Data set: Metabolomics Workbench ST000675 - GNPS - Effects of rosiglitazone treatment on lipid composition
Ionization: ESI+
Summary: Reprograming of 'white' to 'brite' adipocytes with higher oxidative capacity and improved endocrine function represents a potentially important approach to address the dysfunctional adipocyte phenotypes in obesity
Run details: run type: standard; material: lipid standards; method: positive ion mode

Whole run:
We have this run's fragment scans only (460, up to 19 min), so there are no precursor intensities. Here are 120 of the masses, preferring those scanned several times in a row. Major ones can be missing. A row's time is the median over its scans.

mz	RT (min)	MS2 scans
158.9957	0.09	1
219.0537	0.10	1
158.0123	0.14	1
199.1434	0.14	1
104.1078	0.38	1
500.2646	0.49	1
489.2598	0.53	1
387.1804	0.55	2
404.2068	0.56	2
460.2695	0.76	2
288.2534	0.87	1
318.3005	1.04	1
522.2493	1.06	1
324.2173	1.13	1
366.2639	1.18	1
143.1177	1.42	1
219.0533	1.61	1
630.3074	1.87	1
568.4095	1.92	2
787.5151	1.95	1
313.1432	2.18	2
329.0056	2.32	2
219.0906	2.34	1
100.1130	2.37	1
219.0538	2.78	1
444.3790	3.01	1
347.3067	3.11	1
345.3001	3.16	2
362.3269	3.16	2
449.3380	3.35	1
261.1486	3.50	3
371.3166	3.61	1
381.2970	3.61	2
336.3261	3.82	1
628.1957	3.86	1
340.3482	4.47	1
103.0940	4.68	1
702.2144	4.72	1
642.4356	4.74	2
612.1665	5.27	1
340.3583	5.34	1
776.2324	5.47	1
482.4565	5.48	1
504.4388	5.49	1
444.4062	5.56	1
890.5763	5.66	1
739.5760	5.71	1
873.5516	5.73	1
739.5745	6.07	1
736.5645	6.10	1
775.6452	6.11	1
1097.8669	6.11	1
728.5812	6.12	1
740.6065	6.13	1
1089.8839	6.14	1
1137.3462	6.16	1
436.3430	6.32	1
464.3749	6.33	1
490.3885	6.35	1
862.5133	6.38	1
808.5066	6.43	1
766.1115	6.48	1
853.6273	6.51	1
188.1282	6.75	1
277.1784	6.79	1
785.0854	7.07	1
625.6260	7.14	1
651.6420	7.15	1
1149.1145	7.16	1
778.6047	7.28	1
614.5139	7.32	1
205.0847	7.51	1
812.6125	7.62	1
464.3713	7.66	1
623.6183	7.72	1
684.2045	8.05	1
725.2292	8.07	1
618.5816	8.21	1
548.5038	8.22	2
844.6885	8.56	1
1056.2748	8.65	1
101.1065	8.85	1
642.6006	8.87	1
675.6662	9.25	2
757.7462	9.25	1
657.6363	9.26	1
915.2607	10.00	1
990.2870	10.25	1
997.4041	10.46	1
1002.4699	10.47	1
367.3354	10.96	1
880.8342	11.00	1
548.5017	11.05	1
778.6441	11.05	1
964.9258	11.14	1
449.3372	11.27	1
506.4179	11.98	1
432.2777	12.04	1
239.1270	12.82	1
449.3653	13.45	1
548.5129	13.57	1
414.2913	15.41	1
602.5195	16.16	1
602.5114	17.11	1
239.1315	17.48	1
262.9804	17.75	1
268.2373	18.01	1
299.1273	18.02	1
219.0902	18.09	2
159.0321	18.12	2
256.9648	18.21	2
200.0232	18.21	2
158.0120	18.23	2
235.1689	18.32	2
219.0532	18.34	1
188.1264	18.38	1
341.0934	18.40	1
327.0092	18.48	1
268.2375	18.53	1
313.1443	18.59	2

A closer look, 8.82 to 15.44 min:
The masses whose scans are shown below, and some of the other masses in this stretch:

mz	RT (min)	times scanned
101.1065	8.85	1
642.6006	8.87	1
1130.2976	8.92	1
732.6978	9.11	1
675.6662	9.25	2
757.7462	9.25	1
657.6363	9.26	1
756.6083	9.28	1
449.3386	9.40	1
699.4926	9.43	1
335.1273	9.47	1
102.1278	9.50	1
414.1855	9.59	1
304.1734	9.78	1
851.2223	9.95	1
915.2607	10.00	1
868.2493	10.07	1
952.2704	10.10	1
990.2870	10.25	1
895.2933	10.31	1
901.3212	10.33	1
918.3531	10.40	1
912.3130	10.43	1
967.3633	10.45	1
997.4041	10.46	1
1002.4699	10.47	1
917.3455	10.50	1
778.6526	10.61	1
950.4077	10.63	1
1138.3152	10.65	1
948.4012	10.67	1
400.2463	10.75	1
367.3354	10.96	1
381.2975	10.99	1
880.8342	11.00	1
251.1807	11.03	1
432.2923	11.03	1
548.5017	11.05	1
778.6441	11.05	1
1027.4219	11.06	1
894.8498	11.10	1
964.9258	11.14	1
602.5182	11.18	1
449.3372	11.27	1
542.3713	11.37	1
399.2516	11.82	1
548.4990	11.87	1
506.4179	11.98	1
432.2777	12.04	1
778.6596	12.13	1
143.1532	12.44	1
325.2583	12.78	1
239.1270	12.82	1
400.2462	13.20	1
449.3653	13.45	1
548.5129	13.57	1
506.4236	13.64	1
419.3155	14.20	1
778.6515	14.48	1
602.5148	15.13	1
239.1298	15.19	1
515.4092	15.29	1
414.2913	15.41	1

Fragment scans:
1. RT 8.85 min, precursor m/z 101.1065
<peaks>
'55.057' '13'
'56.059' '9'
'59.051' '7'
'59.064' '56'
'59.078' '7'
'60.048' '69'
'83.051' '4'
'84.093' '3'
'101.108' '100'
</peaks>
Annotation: Tentative composition C5H13N2+. Possibly formed in the source. Some main peaks are unassigned, so the spectrum may be mixed.

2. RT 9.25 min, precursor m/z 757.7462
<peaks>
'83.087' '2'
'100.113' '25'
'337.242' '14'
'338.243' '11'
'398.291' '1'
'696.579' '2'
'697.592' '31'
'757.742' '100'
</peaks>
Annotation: Low-mass fragments fit 100.113 C6H14N+, 83.087 C6H11+.

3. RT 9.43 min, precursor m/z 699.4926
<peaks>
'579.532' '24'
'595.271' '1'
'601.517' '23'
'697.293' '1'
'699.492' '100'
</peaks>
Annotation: Likely formula C37H73O8P ([M+Na]+, ion C37H73NaO8P+). Likely class: Glycerophospholipids. A better scan would help confirm this.
Annotated peaks:
- 699.492 = C37H73NaO8P+ precursor
- 601.517 = C37H70NaO4+ (H3PO4 lost)
- 579.532 = C35H72NaO4+

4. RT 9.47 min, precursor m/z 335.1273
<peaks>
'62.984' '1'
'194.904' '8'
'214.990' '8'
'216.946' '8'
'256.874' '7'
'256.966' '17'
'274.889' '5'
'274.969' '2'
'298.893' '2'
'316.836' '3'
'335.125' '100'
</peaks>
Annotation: Tentative composition C19H20NaO4+. Another ion of the same compound would help confirm this.

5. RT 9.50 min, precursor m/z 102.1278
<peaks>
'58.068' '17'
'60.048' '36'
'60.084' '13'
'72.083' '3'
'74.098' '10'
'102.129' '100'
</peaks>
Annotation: Likely formula C6H15N ([M+H]+, ion C6H16N+).

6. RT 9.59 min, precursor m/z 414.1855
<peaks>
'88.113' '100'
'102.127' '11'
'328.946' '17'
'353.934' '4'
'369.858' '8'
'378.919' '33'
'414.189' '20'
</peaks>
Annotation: Low-mass fragments fit 102.127 C6H16N+, 88.113 C5H14N+.

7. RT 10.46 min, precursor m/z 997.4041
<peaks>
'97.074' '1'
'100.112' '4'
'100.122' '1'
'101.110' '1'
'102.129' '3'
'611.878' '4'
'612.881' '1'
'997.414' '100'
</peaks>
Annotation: Low-mass fragments fit 102.129 C6H16N+, 100.112 C6H14N+.

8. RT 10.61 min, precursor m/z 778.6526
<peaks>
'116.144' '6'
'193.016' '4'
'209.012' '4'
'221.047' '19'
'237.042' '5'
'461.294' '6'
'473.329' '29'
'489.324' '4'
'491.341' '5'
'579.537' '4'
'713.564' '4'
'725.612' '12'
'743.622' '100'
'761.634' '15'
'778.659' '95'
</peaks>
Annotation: Mass differences fit NH3 to 761.634, H2O + NH3 to 743.622. Low-mass fragments fit 116.144 C7H18N+.

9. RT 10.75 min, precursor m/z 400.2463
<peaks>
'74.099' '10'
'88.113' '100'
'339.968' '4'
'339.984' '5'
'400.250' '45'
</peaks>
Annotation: Low-mass fragments fit 88.113 C5H14N+. Candidate ion formulas, none certain: C24H34NO4+ 0.22.

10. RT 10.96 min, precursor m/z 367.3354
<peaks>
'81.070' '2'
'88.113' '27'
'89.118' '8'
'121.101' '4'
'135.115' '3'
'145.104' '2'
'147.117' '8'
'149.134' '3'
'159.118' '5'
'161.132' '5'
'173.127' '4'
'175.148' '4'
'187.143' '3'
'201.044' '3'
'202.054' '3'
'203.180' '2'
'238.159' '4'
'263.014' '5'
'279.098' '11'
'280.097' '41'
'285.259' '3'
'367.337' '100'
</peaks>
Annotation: Low-mass fragments fit 149.134 C11H17+, 88.113 C5H14N+.

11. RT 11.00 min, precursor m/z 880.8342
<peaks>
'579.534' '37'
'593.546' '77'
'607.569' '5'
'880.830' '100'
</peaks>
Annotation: Likely formula C55H106O6 ([M+NH4]+, ion C55H110NO6+). A better scan would help confirm this.
Annotated peaks:
- 880.830 = C55H110NO6+ precursor
- 607.569 = C39H75O4+
- 593.546 = C38H73O4+
- 579.534 = C37H71O4+

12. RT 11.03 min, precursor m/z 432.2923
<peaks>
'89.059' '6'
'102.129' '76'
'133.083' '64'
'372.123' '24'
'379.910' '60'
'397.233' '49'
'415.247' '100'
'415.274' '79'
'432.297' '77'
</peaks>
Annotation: Low-mass fragments fit 102.129 C6H16N+, 89.059 C4H9O2+.

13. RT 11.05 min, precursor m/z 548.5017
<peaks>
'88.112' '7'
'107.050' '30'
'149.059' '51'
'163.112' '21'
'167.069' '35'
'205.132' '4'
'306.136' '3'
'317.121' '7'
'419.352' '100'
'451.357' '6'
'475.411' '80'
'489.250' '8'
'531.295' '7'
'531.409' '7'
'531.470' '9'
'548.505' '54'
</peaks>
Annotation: [M+NH4]+ of C35H62O3; probably Irganox 1076, CCCCCCCCCCCCCCCCCCOC(=O)CCc1cc(C(C)(C)C)c(O)c(C(C)(C)C)c1 or a near isomer. Likely class: Fatty Acyls.
Annotated peaks:
- 548.505 = C35H66NO3+ precursor
- 475.411 = C31H55O3+ (C4H11N lost)
- 419.352 = C27H47O3+
- 163.112 = C11H15O+
- 149.059 = C9H9O2+
- 107.050 = C7H7O+
Structure candidates for C35H62O3 [M+NH4]+, most likely first:
- Irganox 1076, CCCCCCCCCCCCCCCCCCOC(=O)CCc1cc(C(C)(C)C)c(O)c(C(C)(C)C)c1 (0.38)
- octadecyl 3-(2,3-ditert-butyl-4-hydroxyphenyl)propanoate, CCCCCCCCCCCCCCCCCCOC(=O)CCc1ccc(O)c(C(C)(C)C)c1C(C)(C)C (0.03)
- other (0.59)

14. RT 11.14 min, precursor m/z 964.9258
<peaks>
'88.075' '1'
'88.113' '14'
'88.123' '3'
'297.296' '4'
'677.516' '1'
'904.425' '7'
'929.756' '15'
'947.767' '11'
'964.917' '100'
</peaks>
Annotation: Low-mass fragments fit 88.113 C5H14N+, 88.075 C4H10NO+.

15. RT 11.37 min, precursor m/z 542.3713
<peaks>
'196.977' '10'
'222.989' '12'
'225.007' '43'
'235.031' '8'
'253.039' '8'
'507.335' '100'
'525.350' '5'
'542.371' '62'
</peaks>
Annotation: Mass differences fit H2O + NH3 to 507.335. Candidate ion formulas, none certain: C26H58NO6P2+ 0.29.

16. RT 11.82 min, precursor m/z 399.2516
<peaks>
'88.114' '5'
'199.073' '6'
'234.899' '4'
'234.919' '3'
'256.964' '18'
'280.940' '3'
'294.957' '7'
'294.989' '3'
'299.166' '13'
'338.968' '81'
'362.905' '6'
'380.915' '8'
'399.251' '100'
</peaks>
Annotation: Tentative composition C18H40O7P+.

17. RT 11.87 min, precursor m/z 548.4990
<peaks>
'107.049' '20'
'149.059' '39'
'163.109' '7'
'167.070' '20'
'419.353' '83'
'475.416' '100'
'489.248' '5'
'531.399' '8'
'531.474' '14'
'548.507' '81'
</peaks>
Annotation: [M+NH4]+ of C35H62O3; probably Irganox 1076, CCCCCCCCCCCCCCCCCCOC(=O)CCc1cc(C(C)(C)C)c(O)c(C(C)(C)C)c1 or a near isomer. Likely class: Fatty Acyls.
Annotated peaks:
- 548.507 = C35H66NO3+ precursor
- 531.474 = C35H63O3+ (NH3 lost)
- 475.416 = C31H55O3+ (C4H11N lost)
- 419.353 = C27H47O3+
- 167.070 = C9H11O3+
- 149.059 = C9H9O2+
- 107.049 = C7H7O+
Structure candidates for C35H62O3 [M+NH4]+, most likely first:
- Irganox 1076, CCCCCCCCCCCCCCCCCCOC(=O)CCc1cc(C(C)(C)C)c(O)c(C(C)(C)C)c1 (0.39)
- octadecyl 3-(2,3-ditert-butyl-4-hydroxyphenyl)propanoate, CCCCCCCCCCCCCCCCCCOC(=O)CCc1ccc(O)c(C(C)(C)C)c1C(C)(C)C (0.03)
- other (0.58)

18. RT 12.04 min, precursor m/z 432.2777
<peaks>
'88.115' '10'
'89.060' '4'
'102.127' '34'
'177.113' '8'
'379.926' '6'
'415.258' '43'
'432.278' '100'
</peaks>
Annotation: Low-mass fragments fit 102.127 C6H16N+, 89.060 C4H9O2+.

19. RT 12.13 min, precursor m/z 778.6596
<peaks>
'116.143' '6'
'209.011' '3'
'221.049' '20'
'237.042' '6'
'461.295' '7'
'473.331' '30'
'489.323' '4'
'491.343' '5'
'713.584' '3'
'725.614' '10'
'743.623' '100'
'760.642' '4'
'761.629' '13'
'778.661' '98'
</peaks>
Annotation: Mass differences fit H2O + NH3 to 743.623. Low-mass fragments fit 116.143 C7H18N+.

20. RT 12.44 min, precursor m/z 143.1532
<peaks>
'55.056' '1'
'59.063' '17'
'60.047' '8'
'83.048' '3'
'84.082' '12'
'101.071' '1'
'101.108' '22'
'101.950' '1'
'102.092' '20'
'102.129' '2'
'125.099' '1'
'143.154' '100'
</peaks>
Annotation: Likely formula C8H18N2 ([M+H]+, ion C8H19N2+).

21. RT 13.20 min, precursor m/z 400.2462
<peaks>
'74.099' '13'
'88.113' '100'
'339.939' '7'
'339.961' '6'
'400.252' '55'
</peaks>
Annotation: Low-mass fragments fit 88.113 C5H14N+. Candidate ion formulas, none certain: C24H34NO4+ 0.13.

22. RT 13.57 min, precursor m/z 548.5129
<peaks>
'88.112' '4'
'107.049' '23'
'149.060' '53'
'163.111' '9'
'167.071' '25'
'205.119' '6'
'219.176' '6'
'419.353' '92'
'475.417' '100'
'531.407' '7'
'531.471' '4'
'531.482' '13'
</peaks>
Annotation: Candidate ion formulas, none certain: C34H66N3O2+ 0.16.

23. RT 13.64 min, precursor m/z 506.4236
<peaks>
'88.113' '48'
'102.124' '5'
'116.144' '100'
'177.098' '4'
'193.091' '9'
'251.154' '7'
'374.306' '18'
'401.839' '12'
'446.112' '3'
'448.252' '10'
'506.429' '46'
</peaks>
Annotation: Low-mass fragments fit 116.144 C7H18N+, 88.113 C5H14N+. Candidate ion formulas, none certain: C31H56NO4+ 0.11; C28H60NO4S+ 0.09.

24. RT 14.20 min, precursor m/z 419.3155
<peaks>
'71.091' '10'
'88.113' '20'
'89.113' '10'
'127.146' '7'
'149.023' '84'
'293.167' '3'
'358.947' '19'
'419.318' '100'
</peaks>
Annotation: Likely formula C26H42O4 ([M+H]+, ion C26H43O4+). A better scan would help confirm this.
Annotated peaks:
- 419.318 = C26H43O4+ precursor
- 149.023 = C8H5O3+

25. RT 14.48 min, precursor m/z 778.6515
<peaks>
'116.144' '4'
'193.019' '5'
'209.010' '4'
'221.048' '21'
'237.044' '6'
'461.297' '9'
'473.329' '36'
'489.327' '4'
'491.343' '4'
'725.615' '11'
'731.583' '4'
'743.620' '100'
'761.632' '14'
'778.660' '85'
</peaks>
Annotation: Mass differences fit NH3 to 761.632, H2O + NH3 to 743.620.

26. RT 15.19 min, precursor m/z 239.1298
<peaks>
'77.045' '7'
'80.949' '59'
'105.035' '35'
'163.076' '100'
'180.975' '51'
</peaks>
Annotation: Likely formula C13H18O4 ([M+H]+, ion C13H19O4+). A better scan would help confirm this.
Annotated peaks:
- 163.076 = C10H11O2+ (C3H8O2 lost)
- 105.035 = C7H5O+

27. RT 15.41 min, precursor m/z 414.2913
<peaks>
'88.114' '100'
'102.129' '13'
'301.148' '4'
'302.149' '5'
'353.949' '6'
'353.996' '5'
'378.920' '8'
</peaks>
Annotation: Low-mass fragments fit 102.129 C6H16N+, 88.114 C5H14N+. Candidate ion formulas, none certain: C28H36N3+ 0.10.

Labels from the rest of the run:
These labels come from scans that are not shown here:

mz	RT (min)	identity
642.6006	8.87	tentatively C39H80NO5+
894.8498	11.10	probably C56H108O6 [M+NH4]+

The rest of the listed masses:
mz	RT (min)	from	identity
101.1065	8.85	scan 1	tentatively C5H13N2+ (the spectrum may be mixed)
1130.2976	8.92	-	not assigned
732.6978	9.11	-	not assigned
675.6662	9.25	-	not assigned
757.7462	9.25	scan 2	not assigned
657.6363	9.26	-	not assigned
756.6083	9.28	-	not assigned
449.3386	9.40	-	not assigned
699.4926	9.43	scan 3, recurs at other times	probably C37H73O8P [M+Na]+ (perhaps background, or a peak's tail)
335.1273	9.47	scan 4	tentatively C19H20NaO4+
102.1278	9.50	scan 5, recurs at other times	probably C6H15N [M+H]+ (perhaps background, or a peak's tail)
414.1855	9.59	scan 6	not assigned
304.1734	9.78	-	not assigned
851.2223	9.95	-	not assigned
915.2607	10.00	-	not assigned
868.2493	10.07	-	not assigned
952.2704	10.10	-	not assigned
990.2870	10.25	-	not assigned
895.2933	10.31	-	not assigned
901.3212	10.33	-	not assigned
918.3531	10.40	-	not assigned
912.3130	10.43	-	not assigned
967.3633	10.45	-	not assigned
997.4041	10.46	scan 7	not assigned
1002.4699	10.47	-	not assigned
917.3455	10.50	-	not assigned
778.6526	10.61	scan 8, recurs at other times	not assigned (perhaps background, or a peak's tail)
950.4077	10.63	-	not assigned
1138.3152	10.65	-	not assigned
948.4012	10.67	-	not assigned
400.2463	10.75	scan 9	not assigned
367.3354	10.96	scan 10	not assigned
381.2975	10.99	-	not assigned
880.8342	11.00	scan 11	probably C55H106O6 [M+NH4]+
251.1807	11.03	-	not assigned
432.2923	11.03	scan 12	not assigned
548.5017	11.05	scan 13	likely Irganox 1076 or an isomer, C35H62O3 [M+NH4]+, usually a lab contaminant
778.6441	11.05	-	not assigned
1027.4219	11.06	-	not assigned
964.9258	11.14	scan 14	not assigned
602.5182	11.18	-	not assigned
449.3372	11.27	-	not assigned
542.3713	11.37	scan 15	not assigned
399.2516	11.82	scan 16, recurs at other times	tentatively C18H40O7P+ (perhaps background, or a peak's tail)
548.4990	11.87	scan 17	likely Irganox 1076 or an isomer, C35H62O3 [M+NH4]+, usually a lab contaminant
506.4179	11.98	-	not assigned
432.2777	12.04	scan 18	not assigned
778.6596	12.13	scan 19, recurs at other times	not assigned (perhaps background, or a peak's tail)
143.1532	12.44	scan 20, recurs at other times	probably C8H18N2 [M+H]+ (perhaps background, or a peak's tail)
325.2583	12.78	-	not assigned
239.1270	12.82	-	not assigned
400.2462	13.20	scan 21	not assigned
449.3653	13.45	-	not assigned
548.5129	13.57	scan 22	not assigned
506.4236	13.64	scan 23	not assigned
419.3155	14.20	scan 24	probably C26H42O4 [M+H]+
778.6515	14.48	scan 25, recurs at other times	not assigned (perhaps background, or a peak's tail)
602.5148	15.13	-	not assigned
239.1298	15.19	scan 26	probably C13H18O4 [M+H]+
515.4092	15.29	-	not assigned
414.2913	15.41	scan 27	not assigned